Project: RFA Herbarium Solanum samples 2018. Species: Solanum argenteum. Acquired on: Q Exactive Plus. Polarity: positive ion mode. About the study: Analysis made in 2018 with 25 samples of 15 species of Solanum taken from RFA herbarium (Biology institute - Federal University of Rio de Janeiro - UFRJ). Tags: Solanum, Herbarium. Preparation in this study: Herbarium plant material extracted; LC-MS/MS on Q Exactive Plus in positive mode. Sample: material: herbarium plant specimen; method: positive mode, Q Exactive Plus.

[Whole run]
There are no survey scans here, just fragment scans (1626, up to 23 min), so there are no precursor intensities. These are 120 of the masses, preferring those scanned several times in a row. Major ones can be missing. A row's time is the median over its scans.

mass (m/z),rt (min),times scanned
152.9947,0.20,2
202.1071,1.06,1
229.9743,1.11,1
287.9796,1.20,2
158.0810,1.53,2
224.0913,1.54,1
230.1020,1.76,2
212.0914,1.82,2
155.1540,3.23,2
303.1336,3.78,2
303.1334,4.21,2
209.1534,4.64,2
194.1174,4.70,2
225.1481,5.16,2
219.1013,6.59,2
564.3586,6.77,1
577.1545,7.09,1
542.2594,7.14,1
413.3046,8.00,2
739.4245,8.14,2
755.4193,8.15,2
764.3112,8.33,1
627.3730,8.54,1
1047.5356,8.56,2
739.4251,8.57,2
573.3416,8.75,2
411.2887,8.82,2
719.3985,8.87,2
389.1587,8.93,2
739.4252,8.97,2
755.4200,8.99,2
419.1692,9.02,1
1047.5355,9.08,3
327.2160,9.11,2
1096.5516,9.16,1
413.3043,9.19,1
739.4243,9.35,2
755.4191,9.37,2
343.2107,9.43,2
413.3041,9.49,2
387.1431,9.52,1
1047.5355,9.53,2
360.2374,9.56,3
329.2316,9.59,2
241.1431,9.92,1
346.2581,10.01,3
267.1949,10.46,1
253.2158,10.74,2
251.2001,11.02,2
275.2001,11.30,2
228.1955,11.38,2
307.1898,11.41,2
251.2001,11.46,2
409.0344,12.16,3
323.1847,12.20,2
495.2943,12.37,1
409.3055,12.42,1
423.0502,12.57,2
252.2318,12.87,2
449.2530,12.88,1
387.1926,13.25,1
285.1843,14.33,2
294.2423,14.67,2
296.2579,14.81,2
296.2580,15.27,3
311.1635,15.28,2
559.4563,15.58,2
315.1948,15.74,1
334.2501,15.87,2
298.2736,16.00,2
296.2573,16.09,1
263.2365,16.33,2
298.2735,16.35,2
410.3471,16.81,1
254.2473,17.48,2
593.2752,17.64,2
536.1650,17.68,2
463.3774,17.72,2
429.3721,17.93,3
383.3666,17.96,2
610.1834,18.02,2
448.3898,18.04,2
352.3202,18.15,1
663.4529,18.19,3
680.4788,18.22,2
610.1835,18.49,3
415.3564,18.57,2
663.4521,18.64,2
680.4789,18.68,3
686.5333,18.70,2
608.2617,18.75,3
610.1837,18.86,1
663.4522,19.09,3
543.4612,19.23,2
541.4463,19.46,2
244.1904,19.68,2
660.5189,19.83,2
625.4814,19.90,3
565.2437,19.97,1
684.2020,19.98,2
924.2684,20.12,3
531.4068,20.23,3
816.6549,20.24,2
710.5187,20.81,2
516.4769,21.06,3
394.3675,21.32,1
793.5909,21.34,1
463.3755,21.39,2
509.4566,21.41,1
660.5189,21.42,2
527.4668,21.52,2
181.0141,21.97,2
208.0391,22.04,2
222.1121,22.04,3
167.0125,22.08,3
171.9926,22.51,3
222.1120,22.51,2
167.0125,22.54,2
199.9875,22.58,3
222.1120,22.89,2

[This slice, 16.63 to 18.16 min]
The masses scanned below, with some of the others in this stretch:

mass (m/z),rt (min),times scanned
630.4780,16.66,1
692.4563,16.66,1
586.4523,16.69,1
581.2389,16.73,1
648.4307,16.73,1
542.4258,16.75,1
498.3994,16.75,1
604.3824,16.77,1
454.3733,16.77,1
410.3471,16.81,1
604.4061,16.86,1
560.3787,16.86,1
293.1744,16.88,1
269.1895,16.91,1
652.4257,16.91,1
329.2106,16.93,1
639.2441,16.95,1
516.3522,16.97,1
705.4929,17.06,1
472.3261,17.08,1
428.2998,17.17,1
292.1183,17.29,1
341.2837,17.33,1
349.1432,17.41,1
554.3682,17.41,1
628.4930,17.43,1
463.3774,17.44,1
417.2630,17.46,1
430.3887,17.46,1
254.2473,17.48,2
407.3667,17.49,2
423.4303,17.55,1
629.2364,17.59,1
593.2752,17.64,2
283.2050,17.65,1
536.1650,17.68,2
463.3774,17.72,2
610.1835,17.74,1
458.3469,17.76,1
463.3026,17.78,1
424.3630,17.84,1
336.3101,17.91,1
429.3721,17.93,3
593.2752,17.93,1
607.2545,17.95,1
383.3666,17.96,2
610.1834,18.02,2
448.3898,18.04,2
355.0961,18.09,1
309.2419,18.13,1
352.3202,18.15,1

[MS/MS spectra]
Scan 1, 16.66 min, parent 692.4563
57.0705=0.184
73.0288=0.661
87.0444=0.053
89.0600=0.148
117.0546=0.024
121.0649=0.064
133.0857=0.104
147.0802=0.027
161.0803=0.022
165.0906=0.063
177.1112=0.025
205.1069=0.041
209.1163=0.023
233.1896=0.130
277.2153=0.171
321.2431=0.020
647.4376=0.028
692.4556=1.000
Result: Ion C35H66NO12+, likely [M+NH4]+ of C35H62O12; structure open. Confidence 0.92. Class: Benzene and substituted derivatives.
Peak formulas, by exact mass: 692.4556: C35H66NO12+ (precursor); 647.4376: C34H63O11+ (loss of CH3NO); 277.2153: C18H29O2+; 233.1896: C16H25O+; 205.1069: C9H17O5+; 165.0906: C10H13O2+; 147.0802: C10H11O+; 133.0857: C6H13O3+; 121.0649: C8H9O+; 89.0600: C4H9O2+; 87.0444: C4H7O2+; 73.0288: C3H5O2+; 57.0705: C4H9+
Structure candidates for C35H62O12 [M+NH4]+, most likely first: CC(C)(C)CC(C)(C)c1ccc(OCCOCCOCCOCCOCCOCCOCCOCCOCCOCCOC=O)cc1 (in silico) 0.15; not listed 0.85

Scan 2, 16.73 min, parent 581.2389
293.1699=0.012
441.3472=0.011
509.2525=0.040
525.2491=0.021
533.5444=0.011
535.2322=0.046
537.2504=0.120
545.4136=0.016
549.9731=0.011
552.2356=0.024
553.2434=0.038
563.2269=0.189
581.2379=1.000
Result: Ion C33H33N4O6+, likely [M+H]+ of C33H32N4O6; structure open. Confidence 0.91.
Peak formulas, by exact mass: 581.2379: C33H33N4O6+ (precursor); 563.2269: C33H31N4O5+ (loss of H2O); 553.2434: C32H33N4O5+ (loss of CO); 552.2356: C32H32N4O5+•; 537.2504: C32H33N4O4+ (loss of CO2); 535.2322: C32H31N4O4+ (loss of CH2O2); 525.2491: C31H33N4O4+ (loss of C2O2)
Structure candidates for C33H32N4O6 [M+H]+, most likely first: CCC1=C(C)c2cc3nc(cc4[nH]c(c5c6[nH]c(cc1n2)c(C)c6C(=O)OC5=O)C(CCC(=O)O)C4C)C(C)=C3C(C)=O 0.14; not listed 0.86

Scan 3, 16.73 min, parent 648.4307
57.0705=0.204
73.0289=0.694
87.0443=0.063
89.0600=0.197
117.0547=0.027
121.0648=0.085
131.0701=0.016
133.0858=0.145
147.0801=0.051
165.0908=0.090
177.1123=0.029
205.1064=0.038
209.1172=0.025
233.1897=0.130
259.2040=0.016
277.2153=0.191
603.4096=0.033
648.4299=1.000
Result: Ion C33H62NO11+, likely [M+NH4]+ of C33H58O11; structure open. Confidence 0.93.
Peak formulas, by exact mass: 648.4299: C33H62NO11+ (precursor); 603.4096: C32H59O10+ (loss of CH3NO); 277.2153: C18H29O2+; 233.1897: C16H25O+; 205.1064: C9H17O5+; 177.1123: C8H17O4+; 165.0908: C10H13O2+; 147.0801: C10H11O+; 133.0858: C6H13O3+; 121.0648: C8H9O+; 89.0600: C4H9O2+; 87.0443: C4H7O2+; 73.0289: C3H5O2+; 57.0705: C4H9+
Structure candidates for C33H58O11 [M+NH4]+, most likely first: CC(C)(C)CC(C)(C)c1ccc(OCCOCCOCCOCCOCCOCCOCCOCCOCCOC=O)cc1 (in silico) 0.16; not listed 0.84

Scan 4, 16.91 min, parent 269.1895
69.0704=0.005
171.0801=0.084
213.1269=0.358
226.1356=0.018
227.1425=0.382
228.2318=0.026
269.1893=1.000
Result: The ion is C19H25O+. Confidence 1.00.
Peak formulas, by exact mass: 269.1893: C19H25O+ (precursor); 227.1425: C16H19O+ (loss of C3H6); 213.1269: C15H17O+ (loss of C4H8); 171.0801: C12H11O+ (loss of C7H14)

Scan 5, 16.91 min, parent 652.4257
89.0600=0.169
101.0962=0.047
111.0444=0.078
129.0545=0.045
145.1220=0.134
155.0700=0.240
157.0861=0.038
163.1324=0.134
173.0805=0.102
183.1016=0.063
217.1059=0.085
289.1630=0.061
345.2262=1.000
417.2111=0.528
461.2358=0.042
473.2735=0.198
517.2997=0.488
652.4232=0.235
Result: Ion C32H62NO12+, likely [M+NH4]+ of C32H58O12; structure open. Confidence 0.91. Class: Carboxylic acids and derivatives.
Peak formulas, by exact mass: 652.4232: C32H62NO12+ (precursor); 345.2262: C18H33O6+; 217.1059: C10H17O5+; 183.1016: C10H15O3+; 173.0805: C8H13O4+; 163.1324: C8H19O3+; 155.0700: C8H11O3+; 145.1220: C8H17O2+; 129.0545: C6H9O3+; 111.0444: C6H7O2+; 101.0962: C6H13O+; 89.0600: C4H9O2+
Structure candidates for C32H58O12 [M+NH4]+, most likely first: CCCCOCCOCCOC(=O)CCCCC(=O)OCCCCOC(=O)CCCCC(=O)OCCOCCOCCCC (in silico) 0.15; CC(C)COCCOCCOC(=O)CCCCC(=O)OCCCCOC(=O)CCCCC(=O)OCCOCCOCC(C)C (in silico) 0.03; not listed 0.82

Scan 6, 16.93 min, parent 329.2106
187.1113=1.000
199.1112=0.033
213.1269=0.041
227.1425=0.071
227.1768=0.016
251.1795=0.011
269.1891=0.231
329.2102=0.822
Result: Ion C21H29O3+, likely [M+H]+ of C21H28O3; structure open. Confidence 0.99. Class: Prenol lipids.
Peak formulas, by exact mass: 329.2102: C21H29O3+ (precursor); 269.1891: C19H25O+ (loss of C2H4O2); 227.1425: C16H19O+ (loss of C5H10O2); 213.1269: C15H17O+ (loss of C6H12O2); 187.1113: C13H15O+ (loss of C8H14O2)
Structure candidates for C21H28O3 [M+H]+, most likely first: methyl 7-oxodehydroabietate, COC(=O)C1(C)CCCC2(C)c3ccc(C(C)C)cc3C(=O)CC12 0.49; COC(=O)C1(C)CCCC2(C)c3cc(O)c(C(C)C)cc3C=CC12 0.14; C=C(C)c1cc(O)cc2c1CCC1C(C)(C(=O)OC)CCCC21C 0.06; not listed 0.31

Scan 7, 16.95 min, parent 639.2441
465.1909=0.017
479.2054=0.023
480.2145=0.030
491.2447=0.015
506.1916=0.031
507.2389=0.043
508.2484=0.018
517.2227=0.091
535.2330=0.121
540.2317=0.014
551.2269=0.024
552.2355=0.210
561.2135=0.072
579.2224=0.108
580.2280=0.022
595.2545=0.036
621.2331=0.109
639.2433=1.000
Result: Ion C35H35N4O8+, likely [M+H]+ of C35H34N4O8; structure open. Confidence 0.92. Class: Tetrapyrroles and derivatives.
Peak formulas, by exact mass: 639.2433: C35H35N4O8+ (precursor); 621.2331: C35H33N4O7+ (loss of H2O); 595.2545: C34H35N4O6+ (loss of CO2); 579.2224: C33H31N4O6+ (loss of C2H4O2); 561.2135: C33H29N4O5+ (loss of C2H6O3); 552.2355: C32H32N4O5+•; 551.2269: C32H31N4O5+ (loss of C3H4O3); 508.2484: C33H34NO4+ (loss of C2HN3O4); 507.2389: C31H31N4O3+ (loss of C4H4O5); 506.1916: C27H28N3O7+ (loss of C8H7NO); 479.2054: C28H31O7+ (loss of C7H4N4O)

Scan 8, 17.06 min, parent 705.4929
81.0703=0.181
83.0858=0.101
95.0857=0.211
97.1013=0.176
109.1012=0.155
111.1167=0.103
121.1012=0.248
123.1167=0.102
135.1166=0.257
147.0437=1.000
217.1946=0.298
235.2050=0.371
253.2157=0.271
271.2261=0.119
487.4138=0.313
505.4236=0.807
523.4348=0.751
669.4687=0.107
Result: Ion C41H69O9+, likely [M+H]+ of C41H68O9; structure open. Confidence 0.78.
Peak formulas, by exact mass: 523.4348: C32H59O5+ (loss of C9H10O4); 505.4236: C32H57O4+; 487.4138: C32H55O3+; 271.2261: C16H31O3+; 253.2157: C16H29O2+; 235.2050: C16H27O+; 217.1946: C16H25+; 147.0437: C9H7O2+; 135.1166: C10H15+; 123.1167: C9H15+; 121.1012: C9H13+; 111.1167: C8H15+; 109.1012: C8H13+; 97.1013: C7H13+; 95.0857: C7H11+; 83.0858: C6H11+; 81.0703: C6H9+

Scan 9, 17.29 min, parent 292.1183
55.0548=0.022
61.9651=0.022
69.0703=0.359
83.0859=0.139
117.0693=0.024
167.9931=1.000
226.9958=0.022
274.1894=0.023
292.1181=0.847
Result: Ion C16H22NS2+, likely [M+H]+ of C16H21NS2; structure open. Confidence 0.91. Class: Benzothiazoles.
Peak formulas, by exact mass: 292.1181: C16H22NS2+ (precursor); 167.9931: C7H6NS2+ (loss of C9H16); 83.0859: C6H11+; 69.0703: C5H9+

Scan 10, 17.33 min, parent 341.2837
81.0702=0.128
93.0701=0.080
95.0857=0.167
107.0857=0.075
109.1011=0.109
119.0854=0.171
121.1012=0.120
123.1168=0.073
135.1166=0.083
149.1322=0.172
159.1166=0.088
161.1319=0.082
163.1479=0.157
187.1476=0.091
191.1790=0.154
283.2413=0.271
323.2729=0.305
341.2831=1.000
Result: The ion is C24H37O+. Confidence 0.99.
Peak formulas, by exact mass: 341.2831: C24H37O+ (precursor); 323.2729: C24H35+ (loss of H2O); 283.2413: C21H31+ (loss of C3H6O); 191.1790: C14H23+ (loss of C10H14O); 187.1476: C14H19+ (loss of C10H18O); 163.1479: C12H19+ (loss of C12H18O); 161.1319: C12H17+ (loss of C12H20O); 159.1166: C12H15+ (loss of C12H22O); 149.1322: C11H17+ (loss of C13H20O); 135.1166: C10H15+; 123.1168: C9H15+; 121.1012: C9H13+; 119.0854: C9H11+; 109.1011: C8H13+; 107.0857: C8H11+; 95.0857: C7H11+; 93.0701: C7H9+; 81.0702: C6H9+

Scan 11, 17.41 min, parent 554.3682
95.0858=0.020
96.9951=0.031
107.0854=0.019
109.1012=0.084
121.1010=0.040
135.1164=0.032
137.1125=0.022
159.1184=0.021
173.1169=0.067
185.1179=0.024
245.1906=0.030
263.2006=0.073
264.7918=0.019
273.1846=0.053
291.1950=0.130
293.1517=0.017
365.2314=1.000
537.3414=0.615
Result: Ion formula probably C30H52NO8+. Confidence 0.60.
Peak formulas, by exact mass: 537.3414: C30H49O8+ (loss of NH3); 365.2314: C21H33O5+ (loss of C9H19NO3); 291.1950: C18H27O3+; 273.1846: C18H25O2+; 263.2006: C17H27O2+; 173.1169: C9H17O3+; 121.1010: C9H13+; 109.1012: C8H13+

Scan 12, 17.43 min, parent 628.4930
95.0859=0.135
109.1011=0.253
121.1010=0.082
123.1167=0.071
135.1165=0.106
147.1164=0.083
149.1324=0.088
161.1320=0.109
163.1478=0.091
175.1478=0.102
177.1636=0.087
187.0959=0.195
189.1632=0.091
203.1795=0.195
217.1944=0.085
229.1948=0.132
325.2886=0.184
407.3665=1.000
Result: Ion formula probably C39H66NO5+. Confidence 0.55.
Peak formulas, by exact mass: 407.3665: C30H47+; 325.2886: C24H37+; 229.1948: C17H25+; 217.1944: C16H25+; 203.1795: C15H23+; 189.1632: C14H21+; 187.0959: C9H15O4+; 177.1636: C13H21+; 175.1478: C13H19+; 163.1478: C12H19+; 161.1320: C12H17+; 149.1324: C11H17+; 147.1164: C11H15+; 135.1165: C10H15+; 123.1167: C9H15+; 121.1010: C9H13+; 109.1011: C8H13+; 95.0859: C7H11+

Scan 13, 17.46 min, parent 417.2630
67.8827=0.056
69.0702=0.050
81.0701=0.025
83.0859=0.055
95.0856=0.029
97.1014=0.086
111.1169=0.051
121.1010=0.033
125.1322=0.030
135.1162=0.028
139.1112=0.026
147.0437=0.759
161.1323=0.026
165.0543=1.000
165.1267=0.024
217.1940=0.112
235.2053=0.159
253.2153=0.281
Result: Ion formula probably C25H37O5+. Confidence 0.81.
Peak formulas, by exact mass: 253.2153: C16H29O2+ (loss of C9H8O3); 235.2053: C16H27O+ (loss of C9H10O4); 217.1940: C16H25+; 165.0543: C9H9O3+; 147.0437: C9H7O2+; 111.1169: C8H15+; 97.1014: C7H13+; 83.0859: C6H11+; 69.0702: C5H9+

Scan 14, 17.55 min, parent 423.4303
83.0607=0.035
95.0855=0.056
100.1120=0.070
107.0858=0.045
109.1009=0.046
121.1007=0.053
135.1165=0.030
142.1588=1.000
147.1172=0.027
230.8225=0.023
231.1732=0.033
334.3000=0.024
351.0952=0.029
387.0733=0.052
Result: Ion formula probably C27H55N2O+. Confidence 0.84.
Peak formulas, by exact mass: 142.1588: C9H20N+; 121.1007: C9H13+; 109.1009: C8H13+; 107.0858: C8H11+; 100.1120: C6H14N+; 95.0855: C7H11+

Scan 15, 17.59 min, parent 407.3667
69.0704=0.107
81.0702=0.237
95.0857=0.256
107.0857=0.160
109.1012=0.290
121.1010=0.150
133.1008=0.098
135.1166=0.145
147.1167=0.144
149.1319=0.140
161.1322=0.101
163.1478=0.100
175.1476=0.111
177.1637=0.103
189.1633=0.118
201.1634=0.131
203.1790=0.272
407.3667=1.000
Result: The ion is C30H47+. Confidence 0.97.
Peak formulas, by exact mass: 407.3667: C30H47+ (precursor); 203.1790: C15H23+; 201.1634: C15H21+; 189.1633: C14H21+; 177.1637: C13H21+; 175.1476: C13H19+; 163.1478: C12H19+; 161.1322: C12H17+; 149.1319: C11H17+; 147.1167: C11H15+; 135.1166: C10H15+; 133.1008: C10H13+; 121.1010: C9H13+; 109.1012: C8H13+; 107.0857: C8H11+; 95.0857: C7H11+; 81.0702: C6H9+; 69.0704: C5H9+

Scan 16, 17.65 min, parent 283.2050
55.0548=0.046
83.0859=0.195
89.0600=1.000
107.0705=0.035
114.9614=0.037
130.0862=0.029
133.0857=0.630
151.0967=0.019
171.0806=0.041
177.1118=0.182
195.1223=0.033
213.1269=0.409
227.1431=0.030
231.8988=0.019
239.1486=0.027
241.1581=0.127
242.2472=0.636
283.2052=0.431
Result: Ion formula probably C20H27O+. The call may need more than this one scan. Much of the strong signal is not assigned to this ion.

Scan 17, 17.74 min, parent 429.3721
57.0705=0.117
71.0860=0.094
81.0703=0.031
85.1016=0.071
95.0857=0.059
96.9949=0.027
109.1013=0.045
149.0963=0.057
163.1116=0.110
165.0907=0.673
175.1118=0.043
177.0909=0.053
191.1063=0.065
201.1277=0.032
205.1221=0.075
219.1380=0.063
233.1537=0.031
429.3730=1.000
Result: The ion is C29H49O2+. Confidence 0.99. Class: Prenol lipids.
Peak formulas, by exact mass: 429.3730: C29H49O2+ (precursor); 233.1537: C15H21O2+ (loss of C14H28); 219.1380: C14H19O2+; 205.1221: C13H17O2+; 201.1277: C14H17O+; 191.1063: C12H15O2+; 177.0909: C11H13O2+; 175.1118: C12H15O+; 165.0907: C10H13O2+; 163.1116: C11H15O+; 149.0963: C10H13O+; 109.1013: C8H13+; 95.0857: C7H11+; 85.1016: C6H13+; 81.0703: C6H9+; 71.0860: C5H11+; 57.0705: C4H9+
Structure candidates, most likely first: Cc1c(C)c2c(c(C)c1O)C=CC(C)(CCCC(C)CCCC(C)CCCC(C)C)O2 as [M+H]+ 0.12; Tocopherylquinone, CC1=C(C)C(=O)C(CCC(C)(O)CCCC(C)CCCC(C)CCCC(C)C)=C(C)C1=O as [M+H-H2O]+ 0.09; Cc1c(C)c2c(c(C)c1O)CCC(C)(CCCC(C)CCCC(C)CCCC(C)(C)O)O2 as [M+H-H2O]+ 0.04; 13-hydroxy-alpha-tocopherol, Cc1c(C)c2c(c(C)c1O)CCC(C)(CCCC(C)CCCC(C)CCCC(C)CO)O2 as [M+H-H2O]+ 0.03; not listed 0.72

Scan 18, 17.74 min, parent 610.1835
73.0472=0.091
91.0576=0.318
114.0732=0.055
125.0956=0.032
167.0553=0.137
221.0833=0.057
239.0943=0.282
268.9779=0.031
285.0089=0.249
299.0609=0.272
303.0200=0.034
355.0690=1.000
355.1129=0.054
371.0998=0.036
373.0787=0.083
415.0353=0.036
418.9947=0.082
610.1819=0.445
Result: Likely siloxane background ion. Confidence 0.95.

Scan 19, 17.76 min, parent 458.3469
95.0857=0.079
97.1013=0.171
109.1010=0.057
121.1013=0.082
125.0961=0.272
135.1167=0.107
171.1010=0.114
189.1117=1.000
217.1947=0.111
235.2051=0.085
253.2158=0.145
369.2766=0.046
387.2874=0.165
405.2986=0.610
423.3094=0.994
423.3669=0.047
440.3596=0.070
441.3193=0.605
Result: Ion C25H48NO6+, likely [M+NH4]+ of C25H44O6; structure open. Confidence 0.98.
Peak formulas, by exact mass: 441.3193: C25H45O6+ (loss of NH3); 423.3094: C25H43O5+ (loss of H2O + NH3); 405.2986: C25H41O4+ (loss of 2 H2O + NH3); 253.2158: C16H29O2+; 235.2051: C16H27O+; 217.1947: C16H25+; 189.1117: C9H17O4+; 171.1010: C9H15O3+; 135.1167: C10H15+; 125.0961: C8H13O+; 121.1013: C9H13+; 109.1010: C8H13+; 97.1013: C7H13+; 95.0857: C7H11+

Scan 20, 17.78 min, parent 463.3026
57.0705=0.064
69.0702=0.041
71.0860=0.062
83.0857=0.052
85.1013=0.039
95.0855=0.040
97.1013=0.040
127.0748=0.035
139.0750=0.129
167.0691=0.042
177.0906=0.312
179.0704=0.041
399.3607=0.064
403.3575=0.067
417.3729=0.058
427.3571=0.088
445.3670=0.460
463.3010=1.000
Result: Appears at about the same time as scan 19, and together they fit one molecule, C25H44O6, as [M+NH4]+ there and [M+Na]+ here. So this ion is probably C25H44NaO6+.

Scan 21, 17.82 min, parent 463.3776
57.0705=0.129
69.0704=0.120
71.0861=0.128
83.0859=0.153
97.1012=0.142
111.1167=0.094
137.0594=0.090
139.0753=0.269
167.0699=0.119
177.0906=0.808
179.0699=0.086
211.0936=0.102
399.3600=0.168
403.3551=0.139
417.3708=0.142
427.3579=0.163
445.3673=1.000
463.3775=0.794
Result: Ion C29H51O4+, likely [M+H]+ of C29H50O4; structure open. Confidence 0.83.
Peak formulas, by exact mass: 463.3775: C29H51O4+ (precursor); 445.3673: C29H49O3+ (loss of H2O); 179.0699: C10H11O3+; 177.0906: C11H13O2+; 167.0699: C9H11O3+; 139.0753: C8H11O2+; 137.0594: C8H9O2+; 111.1167: C8H15+; 97.1012: C7H13+; 83.0859: C6H11+; 71.0861: C5H11+; 69.0704: C5H9+; 57.0705: C4H9+
Structure candidates for C29H50O4 [M+H]+, most likely first: CC1=C(C)C(=O)C2(CCC(C)(O)CCCC(C)CCCC(C)CCCC(C)C)OC2(C)C1=O 0.12; Alpha-Tocospiro A, CC(=O)C1(O)C(C)=C(C)C(=O)C12CCC(C)(CCCC(C)CCCC(C)CCCC(C)C)O2 0.11; CC1=C(CCC(C)(O)CCCC(C)CCCC(C)CCCC(C)C)C(=O)C2(C)OC2(C)C1=O 0.11; CC(=O)C12OC(C)(CCCC(C)CCCC(C)CCCC(C)C)CCC1(O)C(=O)C(C)=C2C 0.05; CC1=C2CCC(C)(CCCC(C)CCCC(C)CCCC(C)C)OC23OC3(C)C(C)(O)C1=O 0.03; not listed 0.58

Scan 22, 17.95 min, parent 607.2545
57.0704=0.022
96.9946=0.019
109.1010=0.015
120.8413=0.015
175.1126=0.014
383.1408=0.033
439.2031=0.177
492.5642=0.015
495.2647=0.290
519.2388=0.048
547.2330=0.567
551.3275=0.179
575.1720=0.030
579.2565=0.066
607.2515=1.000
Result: Ion C35H35N4O6+, likely [M+H]+ of C35H34N4O6; structure open. Confidence 0.90. Class: Tetrapyrroles and derivatives.
Peak formulas, by exact mass: 607.2515: C35H35N4O6+ (precursor); 547.2330: C33H31N4O4+ (loss of C2H4O2); 519.2388: C32H31N4O3+ (loss of C3H4O3); 495.2647: C32H35N2O3+ (loss of C3N2O3); 439.2031: C31H25N3+•

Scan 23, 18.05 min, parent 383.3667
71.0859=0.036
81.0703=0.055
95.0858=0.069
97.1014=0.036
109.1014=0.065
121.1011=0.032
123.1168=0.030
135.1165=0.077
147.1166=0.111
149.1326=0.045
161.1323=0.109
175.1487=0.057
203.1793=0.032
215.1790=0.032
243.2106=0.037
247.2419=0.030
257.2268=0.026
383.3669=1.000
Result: The ion is C28H47+. Confidence 1.00. Class: Steroids and steroid derivatives.
Peak formulas, by exact mass: 383.3669: C28H47+ (precursor); 257.2268: C19H29+ (loss of C9H18); 247.2419: C18H31+ (loss of C10H16); 243.2106: C18H27+ (loss of C10H20); 215.1790: C16H23+ (loss of C12H24); 203.1793: C15H23+ (loss of C13H24); 175.1487: C13H19+; 161.1323: C12H17+; 149.1326: C11H17+; 147.1166: C11H15+; 135.1165: C10H15+; 123.1168: C9H15+; 121.1011: C9H13+; 109.1014: C8H13+; 97.1014: C7H13+; 95.0858: C7H11+; 81.0703: C6H9+; 71.0859: C5H11+
Structure candidates, most likely first: Campesterol, CC(C)C(C)CCC(C)C1CCC2C3CC=C4CC(O)CCC4(C)C3CCC12C as [M+H-H2O]+ 0.26; 6alpha-hydroxycampestanol, CC(C)C(C)CCC(C)C1CCC2C3CC(O)C4CC(O)CCC4(C)C3CCC12C as [M+H-2H2O]+ 0.04; not listed 0.70

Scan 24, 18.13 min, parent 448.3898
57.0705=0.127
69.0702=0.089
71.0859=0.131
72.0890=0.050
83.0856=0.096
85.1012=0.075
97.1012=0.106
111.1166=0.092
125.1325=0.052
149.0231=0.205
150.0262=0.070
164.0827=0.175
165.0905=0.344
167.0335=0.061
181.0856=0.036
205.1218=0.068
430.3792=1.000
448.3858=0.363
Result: Formula candidates: C27H50N3O2+, score 0.23. Precursor loses H2O to 430.3792. Low-mass fragments fit 125.1325 C9H17+, 111.1166 C8H15+, 97.1012 C7H13+, 85.1012 C6H13+, 83.0856 C6H11+, 69.0702 C5H9+.

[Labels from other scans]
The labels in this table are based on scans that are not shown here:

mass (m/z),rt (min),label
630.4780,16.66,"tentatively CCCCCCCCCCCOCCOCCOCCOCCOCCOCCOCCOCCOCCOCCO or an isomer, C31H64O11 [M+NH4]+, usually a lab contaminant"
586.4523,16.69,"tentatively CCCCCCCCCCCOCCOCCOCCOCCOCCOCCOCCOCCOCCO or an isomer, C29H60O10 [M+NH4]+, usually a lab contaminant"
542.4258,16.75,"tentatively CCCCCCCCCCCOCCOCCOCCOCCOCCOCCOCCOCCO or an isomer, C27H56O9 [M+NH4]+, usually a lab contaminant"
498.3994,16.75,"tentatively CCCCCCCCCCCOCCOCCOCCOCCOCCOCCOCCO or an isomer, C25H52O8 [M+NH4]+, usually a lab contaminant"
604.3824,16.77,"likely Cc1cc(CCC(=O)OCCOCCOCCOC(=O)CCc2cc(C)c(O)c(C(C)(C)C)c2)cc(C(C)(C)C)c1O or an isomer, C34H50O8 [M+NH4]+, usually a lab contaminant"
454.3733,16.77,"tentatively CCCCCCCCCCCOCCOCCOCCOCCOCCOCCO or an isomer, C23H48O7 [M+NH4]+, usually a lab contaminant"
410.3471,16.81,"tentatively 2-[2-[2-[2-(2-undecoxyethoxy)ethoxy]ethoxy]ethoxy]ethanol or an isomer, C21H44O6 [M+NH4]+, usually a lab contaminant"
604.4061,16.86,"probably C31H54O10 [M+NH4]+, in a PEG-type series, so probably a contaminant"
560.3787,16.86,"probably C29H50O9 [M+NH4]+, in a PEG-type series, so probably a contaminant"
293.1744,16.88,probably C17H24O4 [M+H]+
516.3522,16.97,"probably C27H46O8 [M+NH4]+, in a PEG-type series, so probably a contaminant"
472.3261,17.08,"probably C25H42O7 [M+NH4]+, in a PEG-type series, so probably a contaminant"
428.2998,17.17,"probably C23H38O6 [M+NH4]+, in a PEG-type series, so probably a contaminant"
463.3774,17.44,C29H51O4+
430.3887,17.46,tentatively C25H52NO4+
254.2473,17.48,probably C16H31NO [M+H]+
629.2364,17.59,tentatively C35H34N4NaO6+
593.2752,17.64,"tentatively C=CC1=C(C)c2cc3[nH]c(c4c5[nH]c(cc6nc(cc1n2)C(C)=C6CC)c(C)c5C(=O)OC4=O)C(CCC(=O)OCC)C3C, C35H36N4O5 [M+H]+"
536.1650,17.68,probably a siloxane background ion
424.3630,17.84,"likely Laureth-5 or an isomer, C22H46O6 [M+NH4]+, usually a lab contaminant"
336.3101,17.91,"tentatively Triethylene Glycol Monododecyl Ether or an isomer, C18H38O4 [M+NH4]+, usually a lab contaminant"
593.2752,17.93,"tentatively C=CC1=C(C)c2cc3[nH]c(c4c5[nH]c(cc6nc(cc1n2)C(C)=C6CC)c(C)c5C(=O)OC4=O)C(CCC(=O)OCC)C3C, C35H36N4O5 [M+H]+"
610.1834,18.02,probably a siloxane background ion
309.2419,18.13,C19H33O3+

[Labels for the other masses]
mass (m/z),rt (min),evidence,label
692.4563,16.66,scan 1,"probably C35H62O12 [M+NH4]+, in a PEG-type series, so probably a contaminant"
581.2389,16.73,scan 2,probably C33H32N4O6 [M+H]+
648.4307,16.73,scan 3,"probably C33H58O11 [M+NH4]+, in a PEG-type series, so probably a contaminant"
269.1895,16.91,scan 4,C19H25O+
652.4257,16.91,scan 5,probably C32H58O12 [M+NH4]+
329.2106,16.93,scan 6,probably C21H28O3 [M+H]+
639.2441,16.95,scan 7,probably C35H34N4O8 [M+H]+
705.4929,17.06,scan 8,probably C41H68O9 [M+H]+
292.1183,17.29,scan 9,probably C16H21NS2 [M+H]+
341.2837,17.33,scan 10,C24H37O+
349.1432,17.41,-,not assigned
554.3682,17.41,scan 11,tentatively C30H52NO8+
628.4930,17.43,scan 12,tentatively C39H66NO5+
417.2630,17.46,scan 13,tentatively C25H37O5+
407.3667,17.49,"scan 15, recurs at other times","C30H47+ (perhaps background, or a peak's tail)"
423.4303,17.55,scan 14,tentatively C27H55N2O+
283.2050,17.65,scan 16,tentatively C20H27O+ (the spectrum may be mixed)
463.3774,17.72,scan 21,probably C29H50O4 [M+H]+
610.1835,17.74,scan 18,probably a siloxane background ion
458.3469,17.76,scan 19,probably C25H44O6 [M+NH4]+
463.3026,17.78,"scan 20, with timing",probably [M+Na]+ of the molecule that gives 458.3469 (C25H44O6)
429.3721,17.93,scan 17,C29H49O2+
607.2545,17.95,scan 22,probably C35H34N4O6 [M+H]+
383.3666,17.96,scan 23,C28H47+
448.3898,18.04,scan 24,not assigned
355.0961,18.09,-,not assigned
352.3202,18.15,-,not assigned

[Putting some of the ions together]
- At 17.76 min, 2 masses probably come from one molecule, C25H44O6: 458.3469 [M+NH4]+ and 463.3026 [M+Na]+.